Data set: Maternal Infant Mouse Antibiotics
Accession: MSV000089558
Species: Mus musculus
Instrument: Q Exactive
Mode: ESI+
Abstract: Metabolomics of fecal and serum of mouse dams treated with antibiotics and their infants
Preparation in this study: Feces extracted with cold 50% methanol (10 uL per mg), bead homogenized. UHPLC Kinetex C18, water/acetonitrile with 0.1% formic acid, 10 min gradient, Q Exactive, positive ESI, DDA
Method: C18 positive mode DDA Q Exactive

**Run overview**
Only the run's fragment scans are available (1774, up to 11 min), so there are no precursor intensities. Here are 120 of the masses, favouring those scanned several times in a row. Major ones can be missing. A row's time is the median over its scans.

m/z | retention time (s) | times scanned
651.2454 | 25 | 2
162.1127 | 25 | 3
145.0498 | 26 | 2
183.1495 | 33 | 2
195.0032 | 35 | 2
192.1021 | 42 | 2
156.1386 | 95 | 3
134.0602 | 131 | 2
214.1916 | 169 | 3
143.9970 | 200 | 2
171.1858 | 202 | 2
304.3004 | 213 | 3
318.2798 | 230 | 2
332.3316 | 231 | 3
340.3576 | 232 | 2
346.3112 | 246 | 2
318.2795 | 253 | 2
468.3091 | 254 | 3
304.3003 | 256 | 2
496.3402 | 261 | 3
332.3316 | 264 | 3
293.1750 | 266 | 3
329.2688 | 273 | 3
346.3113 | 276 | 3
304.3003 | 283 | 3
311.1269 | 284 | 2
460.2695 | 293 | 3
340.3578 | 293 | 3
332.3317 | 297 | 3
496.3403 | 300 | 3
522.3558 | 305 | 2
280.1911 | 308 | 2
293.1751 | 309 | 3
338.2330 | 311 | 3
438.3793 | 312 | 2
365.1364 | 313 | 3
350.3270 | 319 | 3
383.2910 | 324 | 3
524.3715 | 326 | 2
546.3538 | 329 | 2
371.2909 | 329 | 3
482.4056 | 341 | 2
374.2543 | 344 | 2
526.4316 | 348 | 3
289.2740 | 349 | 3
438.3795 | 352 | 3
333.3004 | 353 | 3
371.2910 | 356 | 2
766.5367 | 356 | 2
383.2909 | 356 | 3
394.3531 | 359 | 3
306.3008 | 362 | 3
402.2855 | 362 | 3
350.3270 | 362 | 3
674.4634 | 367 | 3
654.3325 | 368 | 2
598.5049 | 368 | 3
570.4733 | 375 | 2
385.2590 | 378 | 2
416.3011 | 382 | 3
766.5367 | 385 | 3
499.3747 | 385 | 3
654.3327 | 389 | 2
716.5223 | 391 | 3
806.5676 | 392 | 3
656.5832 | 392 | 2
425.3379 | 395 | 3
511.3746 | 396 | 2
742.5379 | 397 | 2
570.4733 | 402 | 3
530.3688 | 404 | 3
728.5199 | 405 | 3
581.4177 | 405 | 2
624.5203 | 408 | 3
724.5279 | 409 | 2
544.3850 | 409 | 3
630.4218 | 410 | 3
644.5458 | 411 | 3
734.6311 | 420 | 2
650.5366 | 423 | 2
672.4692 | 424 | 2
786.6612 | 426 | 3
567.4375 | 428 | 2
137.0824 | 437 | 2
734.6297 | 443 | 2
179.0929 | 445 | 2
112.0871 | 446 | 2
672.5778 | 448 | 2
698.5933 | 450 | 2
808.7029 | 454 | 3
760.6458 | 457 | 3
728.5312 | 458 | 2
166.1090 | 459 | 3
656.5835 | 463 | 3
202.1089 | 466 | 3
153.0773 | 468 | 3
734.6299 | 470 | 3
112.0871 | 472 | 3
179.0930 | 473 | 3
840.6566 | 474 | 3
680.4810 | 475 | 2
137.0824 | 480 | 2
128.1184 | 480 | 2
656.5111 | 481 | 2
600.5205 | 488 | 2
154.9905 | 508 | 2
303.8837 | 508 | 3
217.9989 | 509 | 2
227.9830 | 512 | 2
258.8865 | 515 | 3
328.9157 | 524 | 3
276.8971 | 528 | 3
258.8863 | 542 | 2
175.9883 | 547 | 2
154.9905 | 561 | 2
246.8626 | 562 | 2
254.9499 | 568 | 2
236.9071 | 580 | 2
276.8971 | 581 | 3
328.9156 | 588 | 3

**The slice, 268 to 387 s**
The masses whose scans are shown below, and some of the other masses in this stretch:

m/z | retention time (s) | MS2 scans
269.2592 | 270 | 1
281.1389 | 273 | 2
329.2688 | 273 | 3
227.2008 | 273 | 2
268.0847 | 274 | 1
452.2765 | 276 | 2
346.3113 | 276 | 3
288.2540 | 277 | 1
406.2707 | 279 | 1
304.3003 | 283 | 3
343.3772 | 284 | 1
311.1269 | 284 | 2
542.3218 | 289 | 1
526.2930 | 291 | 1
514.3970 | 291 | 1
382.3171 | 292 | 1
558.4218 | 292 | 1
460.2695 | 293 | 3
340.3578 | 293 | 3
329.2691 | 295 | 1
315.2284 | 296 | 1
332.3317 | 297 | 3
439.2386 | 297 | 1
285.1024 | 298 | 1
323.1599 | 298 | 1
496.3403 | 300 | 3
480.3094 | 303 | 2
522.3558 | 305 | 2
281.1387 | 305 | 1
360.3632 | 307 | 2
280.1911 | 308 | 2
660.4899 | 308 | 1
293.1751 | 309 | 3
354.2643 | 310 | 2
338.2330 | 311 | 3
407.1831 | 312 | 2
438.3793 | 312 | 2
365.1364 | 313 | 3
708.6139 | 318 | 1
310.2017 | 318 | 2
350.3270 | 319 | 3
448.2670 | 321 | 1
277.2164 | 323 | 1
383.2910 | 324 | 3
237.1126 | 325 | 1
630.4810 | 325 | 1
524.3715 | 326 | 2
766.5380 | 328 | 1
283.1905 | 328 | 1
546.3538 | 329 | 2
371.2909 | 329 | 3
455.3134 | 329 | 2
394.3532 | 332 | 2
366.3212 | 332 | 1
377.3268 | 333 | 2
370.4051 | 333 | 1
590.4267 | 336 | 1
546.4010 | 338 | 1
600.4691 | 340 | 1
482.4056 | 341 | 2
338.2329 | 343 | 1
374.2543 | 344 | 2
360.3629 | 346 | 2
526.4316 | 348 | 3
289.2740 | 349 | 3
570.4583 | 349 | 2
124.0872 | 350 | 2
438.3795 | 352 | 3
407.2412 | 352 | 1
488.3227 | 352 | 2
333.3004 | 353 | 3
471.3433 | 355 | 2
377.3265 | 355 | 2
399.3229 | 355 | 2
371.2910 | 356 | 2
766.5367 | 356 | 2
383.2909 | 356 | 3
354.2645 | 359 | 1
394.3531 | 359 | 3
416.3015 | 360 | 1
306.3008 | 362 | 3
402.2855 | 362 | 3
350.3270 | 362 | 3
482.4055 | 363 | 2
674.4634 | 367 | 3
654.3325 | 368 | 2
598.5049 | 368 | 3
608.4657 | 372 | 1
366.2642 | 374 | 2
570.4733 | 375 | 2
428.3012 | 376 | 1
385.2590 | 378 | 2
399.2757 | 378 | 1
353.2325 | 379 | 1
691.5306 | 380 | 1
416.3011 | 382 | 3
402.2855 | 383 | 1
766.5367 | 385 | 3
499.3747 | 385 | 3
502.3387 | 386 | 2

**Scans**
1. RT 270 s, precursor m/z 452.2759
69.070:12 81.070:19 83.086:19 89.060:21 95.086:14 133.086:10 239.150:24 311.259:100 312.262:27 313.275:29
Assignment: Lipid: LPE 16:1 (C21H42NO7P, [M+H]+).
Assigned peaks: m/z 69.070 C5H9+ | m/z 81.070 C6H9+ | m/z 83.086 C6H11+ | m/z 89.060 C4H9O2+ | m/z 95.086 C7H11+ | m/z 133.086 C6H13O3+ | m/z 311.259 C19H35O3+ | m/z 313.275 C19H37O3+

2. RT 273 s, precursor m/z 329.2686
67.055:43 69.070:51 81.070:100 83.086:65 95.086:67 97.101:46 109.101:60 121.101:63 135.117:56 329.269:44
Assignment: [M+H]+ of MG 16:1, C19H36O4. (p = 0.95).
Assigned peaks: m/z 67.055 C5H7+ | m/z 69.070 C5H9+ | m/z 81.070 C6H9+ | m/z 83.086 C6H11+ | m/z 95.086 C7H11+ | m/z 97.101 C7H13+ | m/z 109.101 C8H13+ | m/z 121.101 C9H13+ | m/z 135.117 C10H15+ | m/z 329.269 C19H37O4+ precursor

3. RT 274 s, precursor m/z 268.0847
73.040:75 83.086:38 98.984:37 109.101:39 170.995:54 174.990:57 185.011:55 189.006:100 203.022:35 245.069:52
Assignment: By mass alone: 109.101 C8H13+, 83.086 C6H11+, 73.040 C2H5N2O+. No confident formula. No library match.

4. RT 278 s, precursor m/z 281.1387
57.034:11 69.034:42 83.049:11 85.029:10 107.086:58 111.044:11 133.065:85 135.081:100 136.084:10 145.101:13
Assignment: Ion formula C15H21O5+; adduct and structure open. (p = 0.99).
Assigned peaks: m/z 57.034 C3H5O+ | m/z 69.034 C4H5O+ | m/z 83.049 C5H7O+ | m/z 85.029 C4H5O2+ | m/z 107.086 C8H11+ | m/z 111.044 C6H7O2+ | m/z 133.065 C9H9O+ | m/z 135.081 C9H11O+ | m/z 145.101 C11H13+

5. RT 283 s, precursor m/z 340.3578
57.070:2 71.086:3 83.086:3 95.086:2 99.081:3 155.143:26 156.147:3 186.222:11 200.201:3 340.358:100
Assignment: Ion formula C22H46NO+; adduct and structure open. (p = 0.99).
Assigned peaks: m/z 57.070 C4H9+ | m/z 71.086 C5H11+ | m/z 83.086 C6H11+ | m/z 95.086 C7H11+ | m/z 99.081 C6H11O+ | m/z 155.143 C10H19O+ | m/z 186.222 C12H28N+ | m/z 200.201 C12H26NO+ | m/z 340.358 C22H46NO+ precursor

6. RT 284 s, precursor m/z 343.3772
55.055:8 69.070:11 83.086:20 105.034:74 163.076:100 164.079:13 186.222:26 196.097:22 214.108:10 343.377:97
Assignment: By mass alone: 83.086 C6H11+, 69.070 C5H9+, 55.055 C4H7+. No confident formula. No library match.

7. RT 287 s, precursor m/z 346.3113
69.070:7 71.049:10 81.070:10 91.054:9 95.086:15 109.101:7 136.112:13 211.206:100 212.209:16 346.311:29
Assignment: C23H40NO+; most likely C23H40NO as [M]+. No structure assigned. (p = 0.93).
Assigned peaks: m/z 69.070 C5H9+ | m/z 71.049 C4H7O+ | m/z 81.070 C6H9+ | m/z 91.054 C7H7+ | m/z 95.086 C7H11+ | m/z 109.101 C8H13+ | m/z 136.112 C9H14N+ | m/z 211.206 C14H27O+ | m/z 346.311 C23H40NO+ precursor
Chance of each structure for C23H40NO [M]+: CCCCCCCCCCC(=O)CCC[N+](C)(C)Cc1ccccc1 (in silico) (0.17) | not listed (0.83)

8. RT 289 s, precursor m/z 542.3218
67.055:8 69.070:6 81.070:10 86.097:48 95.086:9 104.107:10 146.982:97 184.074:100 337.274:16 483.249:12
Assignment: Ion formula C26H50NNaO7P+; adduct and structure open. (p = 0.98). Class: Glycerophospholipids.
Assigned peaks: m/z 67.055 C5H7+ | m/z 69.070 C5H9+ | m/z 81.070 C6H9+ | m/z 86.097 C5H12N+ | m/z 95.086 C7H11+ | m/z 104.107 C5H14NO+ | m/z 146.982 C2H5NaO4P+ | m/z 337.274 C21H37O3+ | m/z 483.249 C23H41NaO7P+ (loss of C3H9N)

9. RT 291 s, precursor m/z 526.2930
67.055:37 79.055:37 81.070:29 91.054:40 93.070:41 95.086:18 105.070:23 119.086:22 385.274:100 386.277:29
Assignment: Ion formula C27H45NO7P+; adduct and structure open. (p = 1.00). Class: Glycerophospholipids.
Assigned peaks: m/z 67.055 C5H7+ | m/z 79.055 C6H7+ | m/z 81.070 C6H9+ | m/z 91.054 C7H7+ | m/z 93.070 C7H9+ | m/z 95.086 C7H11+ | m/z 105.070 C8H9+ | m/z 119.086 C9H11+ | m/z 385.274 C25H37O3+

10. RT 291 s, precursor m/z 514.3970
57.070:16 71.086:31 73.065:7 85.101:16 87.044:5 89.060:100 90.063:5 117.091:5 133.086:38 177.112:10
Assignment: C25H56NO9+; most likely C25H52O9 as [M+NH4]+. No structure assigned. (p = 0.96). Class: Organooxygen compounds.
Assigned peaks: m/z 57.070 C4H9+ | m/z 71.086 C5H11+ | m/z 73.065 C4H9O+ | m/z 85.101 C6H13+ | m/z 87.044 C4H7O2+ | m/z 89.060 C4H9O2+ | m/z 117.091 C6H13O2+ | m/z 133.086 C6H13O3+ | m/z 177.112 C8H17O4+
Chance of each structure for C25H52O9 [M+NH4]+: CCCCCCCCCOCCOCCOCCOCCOCCOCCOCCOCCO (0.46) | CC(C)CCCCCCOCCOCCOCCOCCOCCOCCOCCOCCO (in silico) (0.03) | not listed (0.51)

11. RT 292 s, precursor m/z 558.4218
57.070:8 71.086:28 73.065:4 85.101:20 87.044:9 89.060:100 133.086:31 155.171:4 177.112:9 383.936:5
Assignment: Tentatively CCCCCCCCCOCCOCCOCCOCCOCCOCCOCCOCCOCCO (C27H56O10, [M+NH4]+). (p = 0.54). Class: Organooxygen compounds.
Assigned peaks: m/z 57.070 C4H9+ | m/z 71.086 C5H11+ | m/z 73.065 C4H9O+ | m/z 85.101 C6H13+ | m/z 87.044 C4H7O2+ | m/z 89.060 C4H9O2+ | m/z 133.086 C6H13O3+ | m/z 177.112 C8H17O4+
Chance of each structure for C27H56O10 [M+NH4]+: CCCCCCCCCOCCOCCOCCOCCOCCOCCOCCOCCOCCO (0.54) | not listed (0.46)

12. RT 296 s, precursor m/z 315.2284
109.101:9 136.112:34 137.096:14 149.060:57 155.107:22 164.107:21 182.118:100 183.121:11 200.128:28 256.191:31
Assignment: Ion formula C16H31N2O4+; adduct and structure open. (p = 1.00).
Assigned peaks: m/z 109.101 C8H13+ | m/z 136.112 C9H14N+ | m/z 137.096 C9H13O+ | m/z 149.060 C9H9O2+ | m/z 155.107 C9H15O2+ | m/z 164.107 C10H14NO+ | m/z 182.118 C10H16NO2+ | m/z 200.128 C10H18NO3+ | m/z 256.191 C14H26NO3+ (loss of C2H5NO)

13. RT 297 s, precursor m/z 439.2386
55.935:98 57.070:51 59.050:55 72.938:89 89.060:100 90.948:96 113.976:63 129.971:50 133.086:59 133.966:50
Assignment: By mass alone: 133.086 C6H13O3+, 89.060 C4H9O2+, 59.050 C3H7O+, 57.070 C4H9+. Commonly read as 133.086 (polyethylene glycol unit), 89.060 (polyethylene glycol unit), though other structures fit. No confident formula. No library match.

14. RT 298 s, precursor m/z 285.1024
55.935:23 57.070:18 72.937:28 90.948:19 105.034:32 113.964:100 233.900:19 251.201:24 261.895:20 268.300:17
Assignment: Likely iron adduct ion: FeC12H23NO3+. (p = 0.72)

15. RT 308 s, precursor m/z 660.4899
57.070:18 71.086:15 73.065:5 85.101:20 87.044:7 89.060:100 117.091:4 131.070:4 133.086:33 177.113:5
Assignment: [M+NH4]+ of C32H66O12; a weak lead is CCCCCCCCCCOCCOCCOCCOCCOCCOCCOCCOCCOCCOCCOCCO or something close to it. (p = 0.61). Class: Organooxygen compounds.
Assigned peaks: m/z 57.070 C4H9+ | m/z 71.086 C5H11+ | m/z 73.065 C4H9O+ | m/z 85.101 C6H13+ | m/z 87.044 C4H7O2+ | m/z 89.060 C4H9O2+ | m/z 117.091 C6H13O2+ | m/z 131.070 C6H11O3+ | m/z 133.086 C6H13O3+ | m/z 177.113 C8H17O4+

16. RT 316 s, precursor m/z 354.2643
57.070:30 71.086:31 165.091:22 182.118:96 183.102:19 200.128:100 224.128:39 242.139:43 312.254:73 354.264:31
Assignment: Ion formula C20H36NO4+; adduct and structure open. (p = 1.00).
Assigned peaks: m/z 57.070 C4H9+ | m/z 71.086 C5H11+ | m/z 165.091 C10H13O2+ | m/z 182.118 C10H16NO2+ | m/z 183.102 C10H15O3+ | m/z 200.128 C10H18NO3+ | m/z 224.128 C12H18NO3+ | m/z 242.139 C12H20NO4+ | m/z 312.254 C18H34NO3+ (loss of C2H2O) | m/z 354.264 C20H36NO4+ precursor

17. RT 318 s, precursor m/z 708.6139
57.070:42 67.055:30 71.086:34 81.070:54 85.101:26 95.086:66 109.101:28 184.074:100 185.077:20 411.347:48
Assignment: triacylglycerol; TG 40:2; C43H78O6; [M+NH4]+.
Assigned peaks: m/z 57.070 C4H9+ | m/z 67.055 C5H7+ | m/z 71.086 C5H11+ | m/z 81.070 C6H9+ | m/z 85.101 C6H13+ | m/z 95.086 C7H11+ | m/z 109.101 C8H13+ | m/z 411.347 C25H47O4+

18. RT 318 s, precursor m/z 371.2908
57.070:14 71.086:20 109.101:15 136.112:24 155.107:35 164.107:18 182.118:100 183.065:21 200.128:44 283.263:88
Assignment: Ion formula C20H39N2O4+; adduct and structure open. (p = 1.00). Class: Fatty Acyls.
Assigned peaks: m/z 57.070 C4H9+ | m/z 71.086 C5H11+ | m/z 109.101 C8H13+ | m/z 136.112 C9H14N+ | m/z 155.107 C9H15O2+ | m/z 164.107 C10H14NO+ | m/z 182.118 C10H16NO2+ | m/z 183.065 C9H11O4+ | m/z 200.128 C10H18NO3+ | m/z 283.263 C18H35O2+ (loss of C2H4N2O2)

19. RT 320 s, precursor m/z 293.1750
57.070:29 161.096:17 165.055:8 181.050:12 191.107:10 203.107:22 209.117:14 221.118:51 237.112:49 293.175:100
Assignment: Ion formula C17H25O4+; adduct and structure open. (p = 1.00).
Assigned peaks: m/z 57.070 C4H9+ | m/z 161.096 C11H13O+ | m/z 165.055 C9H9O3+ | m/z 181.050 C9H9O4+ | m/z 191.107 C12H15O2+ | m/z 203.107 C13H15O2+ (loss of C4H10O2) | m/z 209.117 C12H17O3+ (loss of C5H8O) | m/z 221.118 C13H17O3+ (loss of C4H8O) | m/z 237.112 C13H17O4+ (loss of C4H8) | m/z 293.175 C17H25O4+ precursor

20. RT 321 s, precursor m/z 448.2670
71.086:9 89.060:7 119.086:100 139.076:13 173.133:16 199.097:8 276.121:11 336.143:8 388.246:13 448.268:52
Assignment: Mass differences fit C2H4O2 to 388.246. By mass alone: 173.133 C13H17+, 139.076 C8H11O2+, 119.086 C9H11+, 89.060 C4H9O2+, 71.086 C5H11+. Tentative formulas, best first: C23H39NNaO6+ 0.09. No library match.

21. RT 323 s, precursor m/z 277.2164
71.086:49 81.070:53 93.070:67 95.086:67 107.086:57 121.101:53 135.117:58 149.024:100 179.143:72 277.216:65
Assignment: Ion formula C18H29O2+; adduct and structure open. (p = 0.99).
Assigned peaks: m/z 71.086 C5H11+ | m/z 81.070 C6H9+ | m/z 93.070 C7H9+ | m/z 95.086 C7H11+ | m/z 107.086 C8H11+ | m/z 121.101 C9H13+ | m/z 135.117 C10H15+ | m/z 179.143 C12H19O+ (loss of C6H10O) | m/z 277.216 C18H29O2+ precursor

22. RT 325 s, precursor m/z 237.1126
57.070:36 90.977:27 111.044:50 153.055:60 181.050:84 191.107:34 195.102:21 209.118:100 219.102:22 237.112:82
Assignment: Ion formula C13H17O4+; adduct and structure open. (p = 0.99).
Assigned peaks: m/z 57.070 C4H9+ | m/z 111.044 C6H7O2+ | m/z 153.055 C8H9O3+ (loss of C5H8O) | m/z 181.050 C9H9O4+ (loss of C4H8) | m/z 191.107 C12H15O2+ (loss of CH2O2) | m/z 195.102 C11H15O3+ (loss of C2H2O) | m/z 209.118 C12H17O3+ (loss of CO) | m/z 219.102 C13H15O3+ (loss of H2O) | m/z 237.112 C13H17O4+ precursor

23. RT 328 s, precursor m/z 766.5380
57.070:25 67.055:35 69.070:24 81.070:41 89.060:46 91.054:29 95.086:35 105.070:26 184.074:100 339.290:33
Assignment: Best ion formula, uncertain: C43H77NO8P+. (p = 0.57).
Assigned peaks: m/z 57.070 C4H9+ | m/z 67.055 C5H7+ | m/z 69.070 C5H9+ | m/z 81.070 C6H9+ | m/z 91.054 C7H7+ | m/z 95.086 C7H11+ | m/z 105.070 C8H9+ | m/z 184.074 C5H15NO4P+ | m/z 339.290 C21H39O3+

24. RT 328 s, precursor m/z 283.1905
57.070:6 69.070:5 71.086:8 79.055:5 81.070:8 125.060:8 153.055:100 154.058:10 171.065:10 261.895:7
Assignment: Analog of Dibutyl phthalate (CCCCOC(=O)c1ccccc1C(=O)OCCCC); mass difference +4.0313, +H4. That gives C16H26O4 ([M+H]+). The scaffold is a hypothesis.
Assigned peaks: m/z 69.070 C5H9+ | m/z 71.086 C5H11+ | m/z 81.070 C6H9+ | m/z 125.060 C7H9O2+ | m/z 153.055 C8H9O3+ | m/z 171.065 C8H11O4+

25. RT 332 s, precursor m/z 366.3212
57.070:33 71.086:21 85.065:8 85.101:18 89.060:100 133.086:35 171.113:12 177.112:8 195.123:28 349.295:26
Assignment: C19H44NO5+; most likely C19H40O5 as [M+NH4]+. No structure assigned. (p = 0.98). Class: Organooxygen compounds.
Assigned peaks: m/z 57.070 C4H9+ | m/z 71.086 C5H11+ | m/z 85.065 C5H9O+ | m/z 85.101 C6H13+ | m/z 195.123 C8H19O5+ | m/z 349.295 C19H41O5+ (loss of NH3)
Chance of each structure for C19H40O5 [M+NH4]+: 2-[2-[2-(2-undecoxyethoxy)ethoxy]ethoxy]ethanol, CCCCCCCCCCCOCCOCCOCCOCCO (0.50) | 2-[2-[2-[2-(9-methyldecoxy)ethoxy]ethoxy]ethoxy]ethanol, CC(C)CCCCCCCCOCCOCCOCCOCCO (0.04) | not listed (0.46)

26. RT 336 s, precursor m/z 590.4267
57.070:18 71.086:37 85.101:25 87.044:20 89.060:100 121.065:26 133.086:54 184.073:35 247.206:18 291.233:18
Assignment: Precursor ion composition C31H60NO9+; no structure assigned.
Assigned peaks: m/z 57.070 C4H9+ | m/z 71.086 C5H11+ | m/z 85.101 C6H13+ | m/z 87.044 C4H7O2+ | m/z 121.065 C8H9O+ | m/z 247.206 C17H27O+ | m/z 291.233 C19H31O2+

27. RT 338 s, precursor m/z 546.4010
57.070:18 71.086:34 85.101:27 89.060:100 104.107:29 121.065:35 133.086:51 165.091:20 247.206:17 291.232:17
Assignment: Ion formula C29H56NO8+; adduct and structure open. (p = 1.00). Class: Phenol ethers.
Assigned peaks: m/z 57.070 C4H9+ | m/z 71.086 C5H11+ | m/z 85.101 C6H13+ | m/z 121.065 C8H9O+ | m/z 165.091 C10H13O2+ | m/z 247.206 C17H27O+ | m/z 291.232 C19H31O2+

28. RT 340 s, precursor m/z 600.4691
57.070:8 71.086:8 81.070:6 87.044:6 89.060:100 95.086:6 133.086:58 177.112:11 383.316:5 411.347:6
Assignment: Formula C30H62O10, ion [M+NH4]+. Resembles Polidocanol (CCCCCCCCCCCCOCCOCCOCCOCCOCCOCCOCCOCCOCCO) but not peak for peak; possibly an isomer. The spectrum does not place double bonds or branches. (Organooxygen compounds).
Assigned peaks: m/z 57.070 C4H9+ | m/z 71.086 C5H11+ | m/z 89.060 C4H9O2+ | m/z 133.086 C6H13O3+ | m/z 177.112 C8H17O4+

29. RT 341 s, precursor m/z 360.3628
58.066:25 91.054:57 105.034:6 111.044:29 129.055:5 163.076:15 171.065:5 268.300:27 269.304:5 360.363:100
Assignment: Cetalkonium, CCCCCCCCCCCCCCCC[N+](C)(C)Cc1ccccc1 or a close isomer (C25H46N, [M]+). (p = 0.96). Class: Benzene and substituted derivatives.
Assigned peaks: m/z 58.066 C3H8N+ | m/z 91.054 C7H7+ | m/z 268.300 C18H38N+ (loss of C7H8) | m/z 360.363 C25H46N+ precursor

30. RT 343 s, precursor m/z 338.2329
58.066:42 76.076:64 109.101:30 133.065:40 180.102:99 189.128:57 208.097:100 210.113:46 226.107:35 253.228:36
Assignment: Ion formula C19H32NO4+; adduct and structure open. (p = 0.98).
Assigned peaks: m/z 58.066 C3H8N+ | m/z 76.076 C3H10NO+ | m/z 109.101 C8H13+ | m/z 133.065 C9H9O+ | m/z 180.102 C10H14NO2+ | m/z 189.128 C13H17O+ | m/z 208.097 C11H14NO3+ | m/z 210.113 C11H16NO3+ | m/z 226.107 C11H16NO4+

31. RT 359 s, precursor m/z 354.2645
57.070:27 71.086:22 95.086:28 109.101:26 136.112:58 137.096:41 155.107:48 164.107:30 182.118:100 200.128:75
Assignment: Ion formula C20H36NO4+; adduct and structure open. (p = 1.00).
Assigned peaks: m/z 57.070 C4H9+ | m/z 71.086 C5H11+ | m/z 95.086 C7H11+ | m/z 109.101 C8H13+ | m/z 136.112 C9H14N+ | m/z 137.096 C9H13O+ | m/z 155.107 C9H15O2+ | m/z 164.107 C10H14NO+ | m/z 182.118 C10H16NO2+ | m/z 200.128 C10H18NO3+

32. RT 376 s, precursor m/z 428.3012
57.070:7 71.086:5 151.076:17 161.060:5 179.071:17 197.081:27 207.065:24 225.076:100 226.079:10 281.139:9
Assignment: C23H42NO6+; most likely C23H38O6 as [M+NH4]+. No structure assigned. (p = 0.96).
Assigned peaks: m/z 57.070 C4H9+ | m/z 71.086 C5H11+ | m/z 151.076 C9H11O2+ | m/z 161.060 C10H9O2+ | m/z 179.071 C10H11O3+ | m/z 197.081 C10H13O4+ | m/z 207.065 C11H11O4+ | m/z 225.076 C11H13O5+

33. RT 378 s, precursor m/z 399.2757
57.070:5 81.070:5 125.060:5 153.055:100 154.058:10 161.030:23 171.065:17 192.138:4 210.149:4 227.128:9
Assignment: By mass alone: 171.065 C8H11O4+, 153.055 C8H9O3+, 81.070 C6H9+. No confident formula. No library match.

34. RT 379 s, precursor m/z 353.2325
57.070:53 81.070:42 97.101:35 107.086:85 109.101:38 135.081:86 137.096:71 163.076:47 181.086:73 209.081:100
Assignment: Ion formula C20H33O5+; adduct and structure open. (p = 0.99).
Assigned peaks: m/z 57.070 C4H9+ | m/z 81.070 C6H9+ | m/z 97.101 C7H13+ | m/z 107.086 C8H11+ | m/z 109.101 C8H13+ | m/z 135.081 C9H11O+ | m/z 137.096 C9H13O+ | m/z 163.076 C10H11O2+ | m/z 181.086 C10H13O3+ | m/z 209.081 C11H13O4+

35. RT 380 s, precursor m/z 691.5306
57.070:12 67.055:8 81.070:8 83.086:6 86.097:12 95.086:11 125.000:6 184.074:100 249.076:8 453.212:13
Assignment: By mass alone: 95.086 C7H11+, 86.097 C5H12N+, 83.086 C6H11+, 81.070 C6H9+, 67.055 C5H7+, 57.070 C4H9+. No confident formula. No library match.

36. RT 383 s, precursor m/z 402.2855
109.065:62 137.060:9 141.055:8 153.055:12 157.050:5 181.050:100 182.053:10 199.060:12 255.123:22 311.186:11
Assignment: C21H40NO6+; most likely C21H36O6 as [M+NH4]+. No structure assigned. (p = 0.98).
Assigned peaks: m/z 109.065 C7H9O+ | m/z 137.060 C8H9O2+ | m/z 141.055 C7H9O3+ | m/z 153.055 C8H9O3+ | m/z 157.050 C7H9O4+ | m/z 181.050 C9H9O4+ | m/z 199.060 C9H11O5+
Chance of each structure for C21H36O6 [M+NH4]+: tributyl cyclohexane-1,2,4-tricarboxylate, CCCCOC(=O)C1CCC(C(=O)OCCCC)C(C(=O)OCCCC)C1 (0.22) | tributyl cyclohexane-1,2,3-tricarboxylate, CCCCOC(=O)C1CCCC(C(=O)OCCCC)C1C(=O)OCCCC (0.13) | tributyl cyclohexane-1,3,5-tricarboxylate, CCCCOC(=O)C1CC(C(=O)OCCCC)CC(C(=O)OCCCC)C1 (0.11) | tris(2-methylpropyl) cyclohexane-1,2,3-tricarboxylate, CC(C)COC(=O)C1CCCC(C(=O)OCC(C)C)C1C(=O)OCC(C)C (0.09) | tris(2-methylpropyl) cyclohexane-1,3,5-tricarboxylate, CC(C)COC(=O)C1CC(C(=O)OCC(C)C)CC(C(=O)OCC(C)C)C1 (0.07) | not listed (0.38)

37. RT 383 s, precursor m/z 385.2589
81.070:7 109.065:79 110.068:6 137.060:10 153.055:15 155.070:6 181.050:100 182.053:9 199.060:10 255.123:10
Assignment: C21H37O6+; most likely C21H36O6 as [M+H]+. No structure assigned. (p = 0.97).
Assigned peaks: m/z 81.070 C6H9+ | m/z 109.065 C7H9O+ | m/z 137.060 C8H9O2+ | m/z 153.055 C8H9O3+ | m/z 155.070 C8H11O3+ | m/z 181.050 C9H9O4+ | m/z 199.060 C9H11O5+ | m/z 255.123 C13H19O5+
Chance of each structure for C21H36O6 [M+H]+: tributyl cyclohexane-1,2,3-tricarboxylate, CCCCOC(=O)C1CCCC(C(=O)OCCCC)C1C(=O)OCCCC (0.22) | tributyl cyclohexane-1,2,4-tricarboxylate, CCCCOC(=O)C1CCC(C(=O)OCCCC)C(C(=O)OCCCC)C1 (0.15) | tris(2-methylpropyl) cyclohexane-1,2,3-tricarboxylate, CC(C)COC(=O)C1CCCC(C(=O)OCC(C)C)C1C(=O)OCC(C)C (0.09) | tributyl cyclohexane-1,3,5-tricarboxylate, CCCCOC(=O)C1CC(C(=O)OCCCC)CC(C(=O)OCCCC)C1 (0.06) | tris(2-methylpropyl) cyclohexane-1,2,4-tricarboxylate, CC(C)COC(=O)C1CCC(C(=O)OCC(C)C)C(C(=O)OCC(C)C)C1 (0.06) | not listed (0.42)

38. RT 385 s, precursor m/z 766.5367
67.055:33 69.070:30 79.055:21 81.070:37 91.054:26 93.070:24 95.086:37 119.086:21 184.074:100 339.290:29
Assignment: Ion formula C43H77NO8P+; adduct and structure open. (p = 0.93). Class: Glycerophospholipids.
Assigned peaks: m/z 67.055 C5H7+ | m/z 69.070 C5H9+ | m/z 79.055 C6H7+ | m/z 81.070 C6H9+ | m/z 91.054 C7H7+ | m/z 93.070 C7H9+ | m/z 95.086 C7H11+ | m/z 119.086 C9H11+ | m/z 184.074 C5H15NO4P+ | m/z 339.290 C21H39O3+

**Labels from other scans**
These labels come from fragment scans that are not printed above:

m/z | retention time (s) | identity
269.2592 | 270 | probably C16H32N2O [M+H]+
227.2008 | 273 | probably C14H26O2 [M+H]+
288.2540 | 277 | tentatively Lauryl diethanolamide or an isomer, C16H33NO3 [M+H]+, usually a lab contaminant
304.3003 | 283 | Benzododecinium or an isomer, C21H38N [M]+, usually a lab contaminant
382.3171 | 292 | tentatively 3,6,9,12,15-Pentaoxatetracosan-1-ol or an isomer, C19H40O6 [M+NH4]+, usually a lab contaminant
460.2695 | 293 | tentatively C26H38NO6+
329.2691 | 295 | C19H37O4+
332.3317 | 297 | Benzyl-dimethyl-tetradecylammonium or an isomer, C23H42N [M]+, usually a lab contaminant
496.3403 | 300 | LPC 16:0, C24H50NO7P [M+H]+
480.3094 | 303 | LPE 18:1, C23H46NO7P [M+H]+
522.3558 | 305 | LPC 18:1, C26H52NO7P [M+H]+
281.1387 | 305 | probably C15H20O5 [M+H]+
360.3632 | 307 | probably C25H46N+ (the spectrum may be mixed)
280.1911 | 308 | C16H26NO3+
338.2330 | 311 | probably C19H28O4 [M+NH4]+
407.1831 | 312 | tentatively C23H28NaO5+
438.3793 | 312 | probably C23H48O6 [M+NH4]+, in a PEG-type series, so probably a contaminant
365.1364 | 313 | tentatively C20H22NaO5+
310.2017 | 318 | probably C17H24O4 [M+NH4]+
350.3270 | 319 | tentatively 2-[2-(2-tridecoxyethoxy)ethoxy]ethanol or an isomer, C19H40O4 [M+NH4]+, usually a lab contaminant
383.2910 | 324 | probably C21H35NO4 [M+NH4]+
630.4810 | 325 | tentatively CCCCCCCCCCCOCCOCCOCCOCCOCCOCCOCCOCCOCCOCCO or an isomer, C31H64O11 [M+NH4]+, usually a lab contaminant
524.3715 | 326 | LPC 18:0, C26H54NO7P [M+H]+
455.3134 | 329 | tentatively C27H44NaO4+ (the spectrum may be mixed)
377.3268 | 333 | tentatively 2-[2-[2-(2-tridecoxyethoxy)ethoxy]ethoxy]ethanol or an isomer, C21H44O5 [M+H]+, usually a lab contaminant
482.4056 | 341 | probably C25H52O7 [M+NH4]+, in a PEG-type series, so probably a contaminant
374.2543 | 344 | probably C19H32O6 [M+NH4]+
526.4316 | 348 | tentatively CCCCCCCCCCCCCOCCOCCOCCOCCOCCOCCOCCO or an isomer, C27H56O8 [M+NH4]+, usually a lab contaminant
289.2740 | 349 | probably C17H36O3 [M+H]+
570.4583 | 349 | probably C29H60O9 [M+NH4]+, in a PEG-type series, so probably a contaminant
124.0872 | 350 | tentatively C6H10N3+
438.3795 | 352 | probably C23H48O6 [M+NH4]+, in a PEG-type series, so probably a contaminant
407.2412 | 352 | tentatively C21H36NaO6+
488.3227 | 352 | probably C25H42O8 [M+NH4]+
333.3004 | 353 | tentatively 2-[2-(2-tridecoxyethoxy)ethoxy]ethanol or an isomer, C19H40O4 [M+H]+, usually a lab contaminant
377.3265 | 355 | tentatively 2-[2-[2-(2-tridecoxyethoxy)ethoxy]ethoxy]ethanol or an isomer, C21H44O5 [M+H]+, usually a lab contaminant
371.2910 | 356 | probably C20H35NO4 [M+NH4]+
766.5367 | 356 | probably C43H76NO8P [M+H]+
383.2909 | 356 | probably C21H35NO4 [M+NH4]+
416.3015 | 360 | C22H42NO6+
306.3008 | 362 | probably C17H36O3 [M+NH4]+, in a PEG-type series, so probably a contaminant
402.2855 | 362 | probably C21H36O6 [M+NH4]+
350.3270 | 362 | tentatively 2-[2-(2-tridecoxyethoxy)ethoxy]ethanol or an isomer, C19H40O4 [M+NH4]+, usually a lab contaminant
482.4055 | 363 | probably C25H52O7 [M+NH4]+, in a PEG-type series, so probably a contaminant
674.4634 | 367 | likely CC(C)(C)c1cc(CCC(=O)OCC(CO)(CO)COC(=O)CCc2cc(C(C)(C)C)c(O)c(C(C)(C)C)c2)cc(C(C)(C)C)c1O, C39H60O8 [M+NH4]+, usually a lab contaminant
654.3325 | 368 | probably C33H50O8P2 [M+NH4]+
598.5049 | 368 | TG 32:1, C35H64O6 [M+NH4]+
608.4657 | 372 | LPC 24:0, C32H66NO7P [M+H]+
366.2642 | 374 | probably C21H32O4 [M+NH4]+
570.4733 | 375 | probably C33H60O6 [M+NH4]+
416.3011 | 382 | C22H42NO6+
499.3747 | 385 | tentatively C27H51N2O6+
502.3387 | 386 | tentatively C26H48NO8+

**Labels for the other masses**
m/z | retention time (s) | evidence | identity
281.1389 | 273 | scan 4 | C15H21O5+
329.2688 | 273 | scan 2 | MG 16:1, C19H36O4 [M+H]+
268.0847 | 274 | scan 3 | unknown
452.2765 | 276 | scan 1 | LPE 16:1, C21H42NO7P [M+H]+
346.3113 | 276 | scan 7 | probably C23H40NO [M]+
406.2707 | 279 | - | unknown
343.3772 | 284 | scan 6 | unknown
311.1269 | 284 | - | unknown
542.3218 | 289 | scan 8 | C26H50NNaO7P+
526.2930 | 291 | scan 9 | C27H45NO7P+
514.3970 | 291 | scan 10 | probably C25H52O9 [M+NH4]+, in a PEG-type series, so probably a contaminant
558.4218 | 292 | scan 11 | tentatively CCCCCCCCCOCCOCCOCCOCCOCCOCCOCCOCCOCCO, C27H56O10 [M+NH4]+, usually a lab contaminant
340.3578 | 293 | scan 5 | C22H46NO+
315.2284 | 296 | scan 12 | C16H31N2O4+
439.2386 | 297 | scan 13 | unknown
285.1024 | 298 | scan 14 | probably an iron adduct ion
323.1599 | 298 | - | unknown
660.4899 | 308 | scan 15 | tentatively CCCCCCCCCCOCCOCCOCCOCCOCCOCCOCCOCCOCCOCCOCCO or an isomer, C32H66O12 [M+NH4]+, usually a lab contaminant
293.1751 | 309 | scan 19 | C17H25O4+
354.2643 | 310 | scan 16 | C20H36NO4+
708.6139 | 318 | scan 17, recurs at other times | TG 40:2, C43H78O6 [M+NH4]+ (perhaps background, or a peak's tail)
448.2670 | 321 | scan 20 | unknown
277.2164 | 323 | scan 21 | C18H29O2+
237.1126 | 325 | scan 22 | C13H17O4+
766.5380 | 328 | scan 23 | tentatively C43H77NO8P+
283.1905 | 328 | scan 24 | probably C16H26O4 [M+H]+
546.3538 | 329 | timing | probably [M+Na]+ of the molecule that gives 524.3715 (LPC 18:0)
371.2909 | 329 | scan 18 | C20H39N2O4+
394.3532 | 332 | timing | probably [M+NH4]+ of the molecule that gives 377.3268 (C21H44O5), usually a lab contaminant
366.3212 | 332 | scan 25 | probably C19H40O5 [M+NH4]+, in a PEG-type series, so probably a contaminant
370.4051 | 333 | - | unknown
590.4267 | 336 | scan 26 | C31H60NO9+
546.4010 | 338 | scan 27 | C29H56NO8+
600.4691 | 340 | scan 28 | tentatively Polidocanol or an isomer, C30H62O10 [M+NH4]+, usually a lab contaminant
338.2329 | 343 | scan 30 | C19H32NO4+
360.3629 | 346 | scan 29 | Cetalkonium or an isomer, C25H46N [M]+, usually a lab contaminant
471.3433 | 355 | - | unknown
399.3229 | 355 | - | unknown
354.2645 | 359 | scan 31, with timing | probably [M+H]+ of the molecule that gives 371.2910 (C20H35NO4)
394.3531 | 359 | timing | probably [M+NH4]+ of the molecule that gives 377.3265 (C21H44O5), usually a lab contaminant
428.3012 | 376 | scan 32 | probably C23H38O6 [M+NH4]+
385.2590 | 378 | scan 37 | probably C21H36O6 [M+H]+
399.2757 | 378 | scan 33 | unknown
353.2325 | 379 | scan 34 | C20H33O5+
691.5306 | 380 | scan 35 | unknown
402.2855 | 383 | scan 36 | probably C21H36O6 [M+NH4]+
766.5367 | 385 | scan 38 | C43H77NO8P+

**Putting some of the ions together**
- At 326 s, 2 masses probably come from one molecule, LPC 18:0 (C26H54NO7P): 524.3715 [M+H]+ and 546.3538 [M+Na]+.
- At 333 s, 2 masses probably come from one molecule, tentatively 2-[2-[2-(2-tridecoxyethoxy)ethoxy]ethoxy]ethanol or an isomer (C21H44O5), usually a lab contaminant: 377.3268 [M+H]+ and 394.3532 [M+NH4]+.
- At 355 s, 2 masses probably come from one molecule, tentatively 2-[2-[2-(2-tridecoxyethoxy)ethoxy]ethoxy]ethanol or an isomer (C21H44O5), usually a lab contaminant: 377.3265 [M+H]+ and 394.3531 [M+NH4]+.
- At 356 s, 2 masses probably come from one molecule, C20H35NO4: 371.2910 [M+NH4]+ and 354.2645 [M+H]+.